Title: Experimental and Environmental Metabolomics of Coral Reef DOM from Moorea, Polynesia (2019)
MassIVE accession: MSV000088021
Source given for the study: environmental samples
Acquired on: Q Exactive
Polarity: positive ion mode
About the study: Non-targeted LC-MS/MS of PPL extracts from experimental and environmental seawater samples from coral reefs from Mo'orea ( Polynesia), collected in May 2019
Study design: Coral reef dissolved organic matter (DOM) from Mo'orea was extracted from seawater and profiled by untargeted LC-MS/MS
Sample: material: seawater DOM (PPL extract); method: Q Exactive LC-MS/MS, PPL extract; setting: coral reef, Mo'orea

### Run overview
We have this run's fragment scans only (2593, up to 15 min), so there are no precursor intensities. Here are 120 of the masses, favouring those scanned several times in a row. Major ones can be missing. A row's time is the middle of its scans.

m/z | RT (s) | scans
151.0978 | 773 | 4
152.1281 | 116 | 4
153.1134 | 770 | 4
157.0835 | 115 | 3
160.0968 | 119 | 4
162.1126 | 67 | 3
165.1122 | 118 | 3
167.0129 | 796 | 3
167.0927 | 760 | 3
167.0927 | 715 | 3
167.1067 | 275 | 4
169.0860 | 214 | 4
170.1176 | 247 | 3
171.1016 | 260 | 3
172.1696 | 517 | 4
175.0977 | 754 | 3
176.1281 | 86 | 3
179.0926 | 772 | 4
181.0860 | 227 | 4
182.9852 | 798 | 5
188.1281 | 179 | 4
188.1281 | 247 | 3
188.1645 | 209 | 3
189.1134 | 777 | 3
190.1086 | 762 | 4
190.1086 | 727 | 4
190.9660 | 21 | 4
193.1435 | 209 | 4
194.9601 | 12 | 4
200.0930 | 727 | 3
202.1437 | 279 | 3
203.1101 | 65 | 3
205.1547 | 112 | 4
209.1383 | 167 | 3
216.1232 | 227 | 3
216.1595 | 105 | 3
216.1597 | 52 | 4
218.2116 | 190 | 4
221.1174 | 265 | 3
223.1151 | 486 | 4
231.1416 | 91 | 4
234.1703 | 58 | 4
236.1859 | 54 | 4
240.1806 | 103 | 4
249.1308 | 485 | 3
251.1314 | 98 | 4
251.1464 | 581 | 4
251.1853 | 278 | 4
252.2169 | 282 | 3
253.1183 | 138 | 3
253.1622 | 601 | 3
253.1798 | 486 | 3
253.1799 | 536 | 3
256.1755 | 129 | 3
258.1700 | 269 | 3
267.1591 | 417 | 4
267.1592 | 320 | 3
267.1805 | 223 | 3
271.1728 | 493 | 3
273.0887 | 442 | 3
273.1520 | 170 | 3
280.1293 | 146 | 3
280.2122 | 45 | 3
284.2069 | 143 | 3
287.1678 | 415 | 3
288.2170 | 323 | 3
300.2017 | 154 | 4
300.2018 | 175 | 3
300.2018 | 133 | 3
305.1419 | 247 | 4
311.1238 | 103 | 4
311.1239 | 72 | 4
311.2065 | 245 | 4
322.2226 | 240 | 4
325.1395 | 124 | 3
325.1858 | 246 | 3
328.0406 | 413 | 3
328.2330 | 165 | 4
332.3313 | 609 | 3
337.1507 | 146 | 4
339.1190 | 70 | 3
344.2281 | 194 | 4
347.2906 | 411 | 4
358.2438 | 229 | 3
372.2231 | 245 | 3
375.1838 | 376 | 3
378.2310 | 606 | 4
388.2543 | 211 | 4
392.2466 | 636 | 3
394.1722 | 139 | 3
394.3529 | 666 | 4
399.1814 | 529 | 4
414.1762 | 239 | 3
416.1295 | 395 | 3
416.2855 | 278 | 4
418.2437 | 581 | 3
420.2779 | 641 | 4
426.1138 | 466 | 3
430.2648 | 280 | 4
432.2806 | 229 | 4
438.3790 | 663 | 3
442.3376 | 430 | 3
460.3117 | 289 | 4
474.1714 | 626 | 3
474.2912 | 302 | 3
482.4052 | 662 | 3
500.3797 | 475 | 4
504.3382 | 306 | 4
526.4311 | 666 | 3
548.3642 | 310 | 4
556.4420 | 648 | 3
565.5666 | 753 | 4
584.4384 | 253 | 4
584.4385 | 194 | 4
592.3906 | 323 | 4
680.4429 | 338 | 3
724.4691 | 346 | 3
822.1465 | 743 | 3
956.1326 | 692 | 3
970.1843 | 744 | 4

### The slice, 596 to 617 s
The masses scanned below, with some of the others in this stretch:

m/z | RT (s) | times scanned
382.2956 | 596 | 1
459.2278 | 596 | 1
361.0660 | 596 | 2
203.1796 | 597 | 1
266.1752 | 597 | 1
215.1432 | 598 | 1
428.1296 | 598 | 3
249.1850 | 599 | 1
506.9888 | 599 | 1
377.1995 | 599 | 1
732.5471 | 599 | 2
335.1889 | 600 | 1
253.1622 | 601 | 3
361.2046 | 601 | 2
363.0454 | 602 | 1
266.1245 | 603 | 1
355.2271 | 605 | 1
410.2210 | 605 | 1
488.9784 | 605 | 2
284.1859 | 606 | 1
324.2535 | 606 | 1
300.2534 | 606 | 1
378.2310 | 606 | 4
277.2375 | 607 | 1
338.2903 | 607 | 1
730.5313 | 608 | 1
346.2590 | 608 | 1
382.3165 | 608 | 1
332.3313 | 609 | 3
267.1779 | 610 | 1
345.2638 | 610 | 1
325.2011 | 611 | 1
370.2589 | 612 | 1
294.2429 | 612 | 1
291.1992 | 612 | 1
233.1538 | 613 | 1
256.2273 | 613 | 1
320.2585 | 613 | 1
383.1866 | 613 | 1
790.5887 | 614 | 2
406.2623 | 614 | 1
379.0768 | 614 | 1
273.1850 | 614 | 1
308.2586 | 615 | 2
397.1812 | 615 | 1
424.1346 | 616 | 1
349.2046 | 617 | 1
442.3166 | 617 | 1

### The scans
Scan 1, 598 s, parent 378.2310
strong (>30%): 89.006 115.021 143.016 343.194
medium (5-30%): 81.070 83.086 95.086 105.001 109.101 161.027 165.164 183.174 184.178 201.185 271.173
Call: Likely formula C18H32O5S ([M+NH4]+, ion C18H36NO5S+). (p = 0.97).
Peak assignments:
343.194: C18H31O4S+ loss of H2O + NH3
271.173: C15H27O2S+
201.185: C12H25O2+
183.174: C12H23O+
165.164: C12H21+
161.027: C6H9O3S+
143.016: C6H7O2S+
115.021: C5H7OS+
109.101: C8H13+
105.001: C3H5O2S+
95.086: C7H11+
89.006: C3H5OS+
83.086: C6H11+
81.070: C6H9+

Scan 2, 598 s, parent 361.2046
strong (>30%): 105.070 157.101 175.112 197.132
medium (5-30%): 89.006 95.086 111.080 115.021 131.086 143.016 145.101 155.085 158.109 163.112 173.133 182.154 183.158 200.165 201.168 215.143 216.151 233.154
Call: Composition C18H33O5S+; not identified further. Another ion of the same compound would help confirm this. (p = 0.93).
Peak assignments:
233.154: C15H21O2+
216.151: C15H20O+•
215.143: C15H19O+
201.168: C12H25S+
197.132: C15H17+
175.112: C12H15O+
173.133: C13H17+
163.112: C11H15O+
158.109: C12H14+•
157.101: C12H13+
155.085: C12H11+
145.101: C11H13+
143.016: C6H7O2S+
131.086: C10H11+
115.021: C5H7OS+
111.080: C7H11O+
105.070: C8H9+
95.086: C7H11+
89.006: C3H5OS+

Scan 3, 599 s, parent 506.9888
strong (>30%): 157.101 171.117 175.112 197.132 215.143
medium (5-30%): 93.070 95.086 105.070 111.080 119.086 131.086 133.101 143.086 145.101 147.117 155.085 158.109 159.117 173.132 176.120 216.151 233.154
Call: Fragments with one fitting formula: 173.132 C13H17+, 171.117 C13H15+, 159.117 C12H15+, 157.101 C12H13+, 155.085 C12H11+, 147.117 C11H15+, 145.101 C11H13+, 143.086 C11H11+, 133.101 C10H13+, 131.086 C10H11+, 119.086 C9H11+, 111.080 C7H11O+, 105.070 C8H9+, 95.086 C7H11+, 93.070 C7H9+.

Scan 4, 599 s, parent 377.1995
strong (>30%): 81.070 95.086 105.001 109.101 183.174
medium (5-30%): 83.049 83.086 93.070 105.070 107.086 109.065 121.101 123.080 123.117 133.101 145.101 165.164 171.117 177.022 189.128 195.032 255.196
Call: Tentative composition C18H33O6S+. This scan alone may not settle the call. (p = 0.69).
Peak assignments:
255.196: C15H27O3+
195.032: C6H11O5S+
189.128: C13H17O+
183.174: C12H23O+
177.022: C6H9O4S+
171.117: C13H15+
165.164: C12H21+
145.101: C11H13+
133.101: C10H13+
123.117: C9H15+
123.080: C8H11O+
121.101: C9H13+
109.101: C8H13+
109.065: C7H9O+
107.086: C8H11+
105.070: C8H9+
105.001: C3H5O2S+
95.086: C7H11+
93.070: C7H9+
83.086: C6H11+
83.049: C5H7O+
81.070: C6H9+

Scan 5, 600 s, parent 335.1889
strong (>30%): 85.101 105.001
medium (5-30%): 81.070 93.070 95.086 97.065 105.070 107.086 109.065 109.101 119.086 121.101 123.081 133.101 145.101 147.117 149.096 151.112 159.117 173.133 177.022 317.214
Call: Fragments with one fitting formula: 173.133 C13H17+, 159.117 C12H15+, 151.112 C10H15O+, 149.096 C10H13O+, 147.117 C11H15+, 145.101 C11H13+, 133.101 C10H13+, 123.081 C8H11O+, 121.101 C9H13+, 119.086 C9H11+, 109.101 C8H13+, 109.065 C7H9O+, 107.086 C8H11+, 105.070 C8H9+, 97.065 C6H9O+, 95.086 C7H11+, 93.070 C7H9+, 85.101 C6H13+, 81.070 C6H9+. Tentative formulas, best first: C16H31O5S+, score 0.19.

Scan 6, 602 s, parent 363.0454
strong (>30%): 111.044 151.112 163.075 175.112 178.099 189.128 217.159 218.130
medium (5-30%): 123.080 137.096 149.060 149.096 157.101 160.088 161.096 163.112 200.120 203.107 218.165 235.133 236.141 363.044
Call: Fragments with one fitting formula: 157.101 C12H13+, 151.112 C10H15O+, 149.096 C10H13O+, 137.096 C9H13O+, 123.080 C8H11O+, 111.044 C6H7O2+.

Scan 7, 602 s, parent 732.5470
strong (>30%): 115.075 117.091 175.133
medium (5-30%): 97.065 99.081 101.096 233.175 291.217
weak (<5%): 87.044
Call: [M+NH4]+ of C36H74O13; best candidate, uncertain: PPG (12), CC(O)COC(C)COC(C)COC(C)COC(C)COC(C)COC(C)COC(C)COC(C)COC(C)COC(C)COC(C)CO. (p = 0.68).
Peak assignments:
291.217: C15H31O5+
233.175: C12H25O4+
175.133: C9H19O3+
117.091: C6H13O2+
115.075: C6H11O2+
101.096: C6H13O+
99.081: C6H11O+
97.065: C6H9O+
87.044: C4H7O2+
Structure candidates for C36H74O13 [M+NH4]+, most likely first:
68% PPG (12), CC(O)COC(C)COC(C)COC(C)COC(C)COC(C)COC(C)COC(C)COC(C)COC(C)COC(C)COC(C)CO
5% OCCCOCCCOCCCOCCCOCCCOCCCOCCCOCCCOCCCOCCCOCCCOCCCO
27% none of these

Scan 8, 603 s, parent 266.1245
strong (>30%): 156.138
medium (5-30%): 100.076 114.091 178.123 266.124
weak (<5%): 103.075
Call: Fragments with one fitting formula: 114.091 C6H12NO+, 100.076 C5H10NO+.

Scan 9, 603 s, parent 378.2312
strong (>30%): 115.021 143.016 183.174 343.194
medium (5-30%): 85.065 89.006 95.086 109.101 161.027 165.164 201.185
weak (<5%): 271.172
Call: Likely formula C18H32O5S ([M+NH4]+, ion C18H36NO5S+). (p = 0.97).
Peak assignments:
343.194: C18H31O4S+ loss of H2O + NH3
271.172: C15H27O2S+
201.185: C12H25O2+
183.174: C12H23O+
165.164: C12H21+
161.027: C6H9O3S+
143.016: C6H7O2S+
115.021: C5H7OS+
109.101: C8H13+
95.086: C7H11+
89.006: C3H5OS+
85.065: C5H9O+

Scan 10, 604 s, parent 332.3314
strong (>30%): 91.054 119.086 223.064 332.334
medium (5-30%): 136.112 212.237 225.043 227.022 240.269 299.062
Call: Fragments with one fitting formula: 136.112 C9H14N+, 119.086 C9H11+, 91.054 C7H7+.

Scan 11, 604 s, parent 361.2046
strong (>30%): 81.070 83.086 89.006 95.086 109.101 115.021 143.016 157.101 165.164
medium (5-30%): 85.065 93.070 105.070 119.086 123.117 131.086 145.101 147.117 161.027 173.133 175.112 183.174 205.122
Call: Tentative formulas, best first: C18H33O5S+, score 0.66. If right, neutral C18H32O5S, [M+H]+. If C18H33O5S+: assigned product ions: 183.174 C12H23O+, 175.112 C12H15O+, 173.133 C13H17+, 165.164 C12H21+, 161.027 C6H9O3S+, 157.101 C12H13+, 147.117 C11H15+, 145.101 C11H13+, 143.016 C6H7O2S+, 131.086 C10H11+, 123.117 C9H15+, 119.086 C9H11+, 115.021 C5H7OS+, 109.101 C8H13+, 105.070 C8H9+, 95.086 C7H11+, 93.070 C7H9+, 89.006 C3H5OS+, 85.065 C5H9O+, 83.086 C6H11+, 81.070 C6H9+.

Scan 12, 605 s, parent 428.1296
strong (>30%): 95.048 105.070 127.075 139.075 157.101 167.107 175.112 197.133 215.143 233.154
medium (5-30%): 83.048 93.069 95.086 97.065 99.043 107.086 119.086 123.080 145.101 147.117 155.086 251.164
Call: Tentative formulas, best first: C17H22N3O10+, score 0.74. If right, neutral C17H21N3O10, [M+H]+. If C17H22N3O10+: fragment formulas: 233.154 C15H21O2+, 215.143 C15H19O+, 197.133 C15H17+, 175.112 C12H15O+, 167.107 C10H15O2+, 157.101 C12H13+, 155.086 C12H11+, 147.117 C11H15+, 145.101 C11H13+, 139.075 C8H11O2+, 127.075 C7H11O2+, 123.080 C8H11O+, 119.086 C9H11+, 107.086 C8H11+, 105.070 C8H9+, 97.065 C6H9O+, 95.086 C7H11+, 83.048 C5H7O+.

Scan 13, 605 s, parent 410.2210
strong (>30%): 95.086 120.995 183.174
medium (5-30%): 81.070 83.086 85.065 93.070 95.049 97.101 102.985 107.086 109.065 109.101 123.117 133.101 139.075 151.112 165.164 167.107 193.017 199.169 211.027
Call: Tentative formulas, best first: C18H36NO7S+, score 0.80. If C18H36NO7S+: fragments: 211.027 C6H11O6S+, 199.169 C12H23O2+, 193.017 C6H9O5S+, 183.174 C12H23O+, 167.107 C10H15O2+, 165.164 C12H21+, 151.112 C10H15O+, 139.075 C8H11O2+, 133.101 C10H13+, 123.117 C9H15+, 120.995 C3H5O3S+, 109.101 C8H13+, 109.065 C7H9O+, 107.086 C8H11+, 102.985 C3H3O2S+, 97.101 C7H13+, 95.086 C7H11+, 95.049 C6H7O+, 93.070 C7H9+, 85.065 C5H9O+, 83.086 C6H11+, 81.070 C6H9+.

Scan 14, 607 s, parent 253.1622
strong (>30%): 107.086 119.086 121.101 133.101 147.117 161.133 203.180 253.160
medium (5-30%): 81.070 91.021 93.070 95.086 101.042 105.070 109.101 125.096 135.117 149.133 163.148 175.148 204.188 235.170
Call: Tentative composition C15H25OS+. (p = 0.75).
Peak assignments:
253.160: C15H25OS+ precursor
204.188: C15H24+•
203.180: C15H23+ loss of H2OS
175.148: C13H19+ loss of C2H6OS
163.148: C12H19+ loss of C3H6OS
161.133: C12H17+ loss of C3H8OS
149.133: C11H17+
147.117: C11H15+
135.117: C10H15+
133.101: C10H13+
125.096: C8H13O+
121.101: C9H13+
119.086: C9H11+
109.101: C8H13+
107.086: C8H11+
105.070: C8H9+
101.042: C5H9S+
95.086: C7H11+
93.070: C7H9+
91.021: C3H7OS+
81.070: C6H9+

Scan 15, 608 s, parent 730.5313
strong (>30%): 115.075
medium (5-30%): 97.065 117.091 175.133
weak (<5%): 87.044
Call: Likely formula C36H72O13 ([M+NH4]+, ion C36H76NO13+). (p = 0.77).
Peak assignments:
175.133: C9H19O3+
117.091: C6H13O2+
115.075: C6H11O2+
97.065: C6H9O+
87.044: C4H7O2+
Structure candidates for C36H72O13 [M+NH4]+, most likely first:
11% CC(O)COC(C)COC(C)COC(C)COC(C)COC(C)COC(C)COC(C)COC(C)COC(C)COC(C)COCC1CO1 (in silico)
89% none of these

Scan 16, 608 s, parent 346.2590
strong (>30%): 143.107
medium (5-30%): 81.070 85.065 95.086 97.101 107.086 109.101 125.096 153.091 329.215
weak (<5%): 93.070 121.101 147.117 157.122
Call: Likely formula C18H32O5 ([M+NH4]+, ion C18H36NO5+). (p = 0.80).
Peak assignments:
157.122: C9H17O2+
153.091: C9H13O2+
147.117: C11H15+
143.107: C8H15O2+
125.096: C8H13O+
121.101: C9H13+
109.101: C8H13+
107.086: C8H11+
97.101: C7H13+
95.086: C7H11+
93.070: C7H9+
85.065: C5H9O+
81.070: C6H9+

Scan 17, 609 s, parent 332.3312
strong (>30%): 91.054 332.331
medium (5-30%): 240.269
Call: [M]+ of C23H42N: Benzyl-dimethyl-tetradecylammonium, CCCCCCCCCCCCCC[N+](C)(C)Cc1ccccc1, or an isomer much like it. (p = 0.97). Likely class: Benzene and substituted derivatives.
Peak assignments:
332.331: C23H42N+ precursor
240.269: C16H34N+ loss of C7H8
91.054: C7H7+

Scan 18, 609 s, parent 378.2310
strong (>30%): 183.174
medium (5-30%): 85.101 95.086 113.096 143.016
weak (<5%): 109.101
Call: Tentative composition C18H36NO5S+. (p = 0.72).
Peak assignments:
183.174: C12H23O+
143.016: C6H7O2S+
113.096: C7H13O+
109.101: C8H13+
95.086: C7H11+
85.101: C6H13+

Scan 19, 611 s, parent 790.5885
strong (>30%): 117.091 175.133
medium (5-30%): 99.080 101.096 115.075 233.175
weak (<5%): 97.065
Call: Likely CC(O)COC(C)COC(C)COC(C)COC(C)COC(C)COC(C)COC(C)COC(C)COC(C)COC(C)COC(C)COC(C)CO (C39H80O14, [M+NH4]+). (p = 0.76). Likely class: Organooxygen compounds.
Peak assignments:
233.175: C12H25O4+
175.133: C9H19O3+
117.091: C6H13O2+
115.075: C6H11O2+
101.096: C6H13O+
99.080: C6H11O+
97.065: C6H9O+
Structure candidates for C39H80O14 [M+NH4]+, most likely first:
76% CC(O)COC(C)COC(C)COC(C)COC(C)COC(C)COC(C)COC(C)COC(C)COC(C)COC(C)COC(C)COC(C)CO
24% none of these

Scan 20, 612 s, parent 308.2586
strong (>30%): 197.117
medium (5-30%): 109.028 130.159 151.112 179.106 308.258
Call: Tentative composition C19H34NO2+. This scan alone may not settle the call. Some main peaks are unassigned, so the spectrum may be mixed.

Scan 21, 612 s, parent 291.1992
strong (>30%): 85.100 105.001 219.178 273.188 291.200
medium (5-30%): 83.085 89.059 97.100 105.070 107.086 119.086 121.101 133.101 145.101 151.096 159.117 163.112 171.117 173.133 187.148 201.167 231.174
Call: Likely formula C15H30O3S ([M+H]+, ion C15H31O3S+). (p = 0.96).
Peak assignments:
291.200: C15H31O3S+ precursor
273.188: C15H29O2S+ loss of H2O
219.178: C12H27OS+ loss of C3H4O2
201.167: C12H25S+ loss of C3H6O3
187.148: C14H19+
173.133: C13H17+
159.117: C12H15+
145.101: C11H13+
133.101: C10H13+
121.101: C9H13+
119.086: C9H11+
107.086: C8H11+
105.070: C8H9+
105.001: C3H5O2S+
83.085: C6H11+
Structure candidates for C15H30O3S [M+H]+, most likely first:
50% 3-dodecylsulfinylpropanoic acid, CCCCCCCCCCCCS(=O)CCC(=O)O
50% none of these

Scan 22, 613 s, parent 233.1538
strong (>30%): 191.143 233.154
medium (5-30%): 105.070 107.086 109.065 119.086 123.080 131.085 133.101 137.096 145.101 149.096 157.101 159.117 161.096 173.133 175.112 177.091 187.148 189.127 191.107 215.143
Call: Composition C15H21O2+; not identified further. (p = 1.00).
Peak assignments:
233.154: C15H21O2+ precursor
215.143: C15H19O+ loss of H2O
191.143: C13H19O+ loss of C2H2O
191.107: C12H15O2+ loss of C3H6
189.127: C13H17O+ loss of C2H4O
187.148: C14H19+ loss of CH2O2
177.091: C11H13O2+ loss of C4H8
175.112: C12H15O+ loss of C3H6O
173.133: C13H17+ loss of C2H4O2
161.096: C11H13O+ loss of C4H8O
159.117: C12H15+ loss of C3H6O2
157.101: C12H13+ loss of C3H8O2
149.096: C10H13O+ loss of C5H8O
145.101: C11H13+ loss of C4H8O2
137.096: C9H13O+ loss of C6H8O
133.101: C10H13+
131.085: C10H11+
123.080: C8H11O+
119.086: C9H11+
109.065: C7H9O+
107.086: C8H11+
105.070: C8H9+

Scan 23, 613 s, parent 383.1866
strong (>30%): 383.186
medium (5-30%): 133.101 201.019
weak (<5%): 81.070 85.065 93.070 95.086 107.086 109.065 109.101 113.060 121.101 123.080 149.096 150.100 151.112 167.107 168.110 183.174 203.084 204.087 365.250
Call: Tentative composition C18H32NaO5S+. Another ion of the same compound would help confirm this. (p = 0.64).
Peak assignments:
383.186: C18H32NaO5S+ precursor
183.174: C12H23O+
167.107: C10H15O2+
151.112: C10H15O+
149.096: C10H13O+
133.101: C10H13+
123.080: C8H11O+
121.101: C9H13+
113.060: C6H9O2+
109.101: C8H13+
109.065: C7H9O+
107.086: C8H11+
95.086: C7H11+
93.070: C7H9+
85.065: C5H9O+
81.070: C6H9+

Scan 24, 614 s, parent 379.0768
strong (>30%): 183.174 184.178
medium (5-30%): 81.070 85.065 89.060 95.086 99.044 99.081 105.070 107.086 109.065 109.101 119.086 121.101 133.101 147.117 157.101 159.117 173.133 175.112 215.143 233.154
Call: Fragments with one fitting formula: 173.133 C13H17+, 159.117 C12H15+, 157.101 C12H13+, 147.117 C11H15+, 133.101 C10H13+, 121.101 C9H13+, 119.086 C9H11+, 109.101 C8H13+, 109.065 C7H9O+, 107.086 C8H11+, 105.070 C8H9+, 99.081 C6H11O+, 99.044 C5H7O2+, 95.086 C7H11+, 89.060 C4H9O2+, 85.065 C5H9O+, 81.070 C6H9+.

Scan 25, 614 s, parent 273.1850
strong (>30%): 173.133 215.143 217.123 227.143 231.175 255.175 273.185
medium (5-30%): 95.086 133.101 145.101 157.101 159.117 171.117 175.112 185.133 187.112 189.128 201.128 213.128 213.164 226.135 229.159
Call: Composition C18H25O2+; not identified further. (p = 0.99).
Peak assignments:
273.185: C18H25O2+ precursor
255.175: C18H23O+ loss of H2O
231.175: C16H23O+ loss of C2H2O
229.159: C16H21O+ loss of C2H4O
227.143: C16H19O+ loss of C2H6O
226.135: C16H18O+•
217.123: C14H17O2+ loss of C4H8
215.143: C15H19O+ loss of C3H6O
213.164: C16H21+ loss of C2H4O2
213.128: C15H17O+ loss of C3H8O
201.128: C14H17O+ loss of C4H8O
189.128: C13H17O+ loss of C5H8O
187.112: C13H15O+ loss of C5H10O
185.133: C14H17+ loss of C4H8O2
175.112: C12H15O+ loss of C6H10O
173.133: C13H17+
171.117: C13H15+
159.117: C12H15+
157.101: C12H13+
145.101: C11H13+
133.101: C10H13+
95.086: C7H11+

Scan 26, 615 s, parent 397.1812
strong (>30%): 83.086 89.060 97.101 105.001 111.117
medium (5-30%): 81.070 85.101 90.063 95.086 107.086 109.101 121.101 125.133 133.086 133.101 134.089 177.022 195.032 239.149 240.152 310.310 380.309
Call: Fragments with one fitting formula: 133.101 C10H13+, 133.086 C6H13O3+, 125.133 C9H17+, 121.101 C9H13+, 111.117 C8H15+, 109.101 C8H13+, 107.086 C8H11+, 97.101 C7H13+, 95.086 C7H11+, 89.060 C4H9O2+, 85.101 C6H13+, 83.086 C6H11+, 81.070 C6H9+.

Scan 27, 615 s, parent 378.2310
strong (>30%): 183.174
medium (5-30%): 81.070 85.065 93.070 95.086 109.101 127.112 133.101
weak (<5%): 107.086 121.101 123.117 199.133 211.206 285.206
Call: Tentative composition C18H36NO5S+. (p = 0.72).
Peak assignments:
285.206: C16H29O4+ loss of C2H7NOS
211.206: C14H27O+
199.133: C11H19O3+
183.174: C12H23O+
133.101: C10H13+
127.112: C8H15O+
123.117: C9H15+
121.101: C9H13+
109.101: C8H13+
107.086: C8H11+
95.086: C7H11+
93.070: C7H9+
85.065: C5H9O+
81.070: C6H9+

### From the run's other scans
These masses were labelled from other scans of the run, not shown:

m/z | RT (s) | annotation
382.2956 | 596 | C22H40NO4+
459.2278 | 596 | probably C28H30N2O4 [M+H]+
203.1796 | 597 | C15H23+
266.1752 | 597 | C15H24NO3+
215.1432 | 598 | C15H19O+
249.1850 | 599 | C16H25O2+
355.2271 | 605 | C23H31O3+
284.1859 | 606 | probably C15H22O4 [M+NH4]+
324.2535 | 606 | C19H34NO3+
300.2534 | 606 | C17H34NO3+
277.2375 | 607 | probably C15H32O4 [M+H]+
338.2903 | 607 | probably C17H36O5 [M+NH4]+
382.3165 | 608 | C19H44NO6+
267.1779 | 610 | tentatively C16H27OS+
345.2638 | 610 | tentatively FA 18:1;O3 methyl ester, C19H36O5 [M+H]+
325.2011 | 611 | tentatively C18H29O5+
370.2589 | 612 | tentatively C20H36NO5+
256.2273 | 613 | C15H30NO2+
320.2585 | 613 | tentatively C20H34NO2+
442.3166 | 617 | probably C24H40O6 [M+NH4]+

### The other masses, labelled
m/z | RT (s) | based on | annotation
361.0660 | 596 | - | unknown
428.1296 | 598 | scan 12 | unknown
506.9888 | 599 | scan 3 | unknown
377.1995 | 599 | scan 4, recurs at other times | tentatively C18H33O6S+ (perhaps background, or a peak's tail)
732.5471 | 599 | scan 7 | tentatively PPG (12), C36H74O13 [M+NH4]+, usually a lab contaminant
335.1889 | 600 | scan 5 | unknown
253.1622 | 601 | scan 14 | tentatively C15H25OS+
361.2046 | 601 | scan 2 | probably C18H33O5S+
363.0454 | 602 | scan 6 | unknown
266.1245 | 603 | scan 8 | unknown
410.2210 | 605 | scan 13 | unknown
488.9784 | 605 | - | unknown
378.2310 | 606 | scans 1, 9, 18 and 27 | probably C18H32O5S [M+NH4]+
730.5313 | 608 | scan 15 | probably C36H72O13 [M+NH4]+
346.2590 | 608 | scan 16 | probably C18H32O5 [M+NH4]+
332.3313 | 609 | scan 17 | Benzyl-dimethyl-tetradecylammonium or an isomer, C23H42N [M]+, usually a lab contaminant
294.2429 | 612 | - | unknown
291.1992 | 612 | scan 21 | probably C15H30O3S [M+H]+
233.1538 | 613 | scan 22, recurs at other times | C15H21O2+ (perhaps background, or a peak's tail)
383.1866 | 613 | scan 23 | tentatively C18H32NaO5S+
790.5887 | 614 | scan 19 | likely CC(O)COC(C)COC(C)COC(C)COC(C)COC(C)COC(C)COC(C)COC(C)COC(C)COC(C)COC(C)COC(C)CO, C39H80O14 [M+NH4]+, usually a lab contaminant
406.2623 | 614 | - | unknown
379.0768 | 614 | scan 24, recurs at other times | unknown (perhaps background, or a peak's tail)
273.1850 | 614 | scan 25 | C18H25O2+
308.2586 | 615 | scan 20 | tentatively C19H34NO2+ (the spectrum may be mixed)
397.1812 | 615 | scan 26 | unknown
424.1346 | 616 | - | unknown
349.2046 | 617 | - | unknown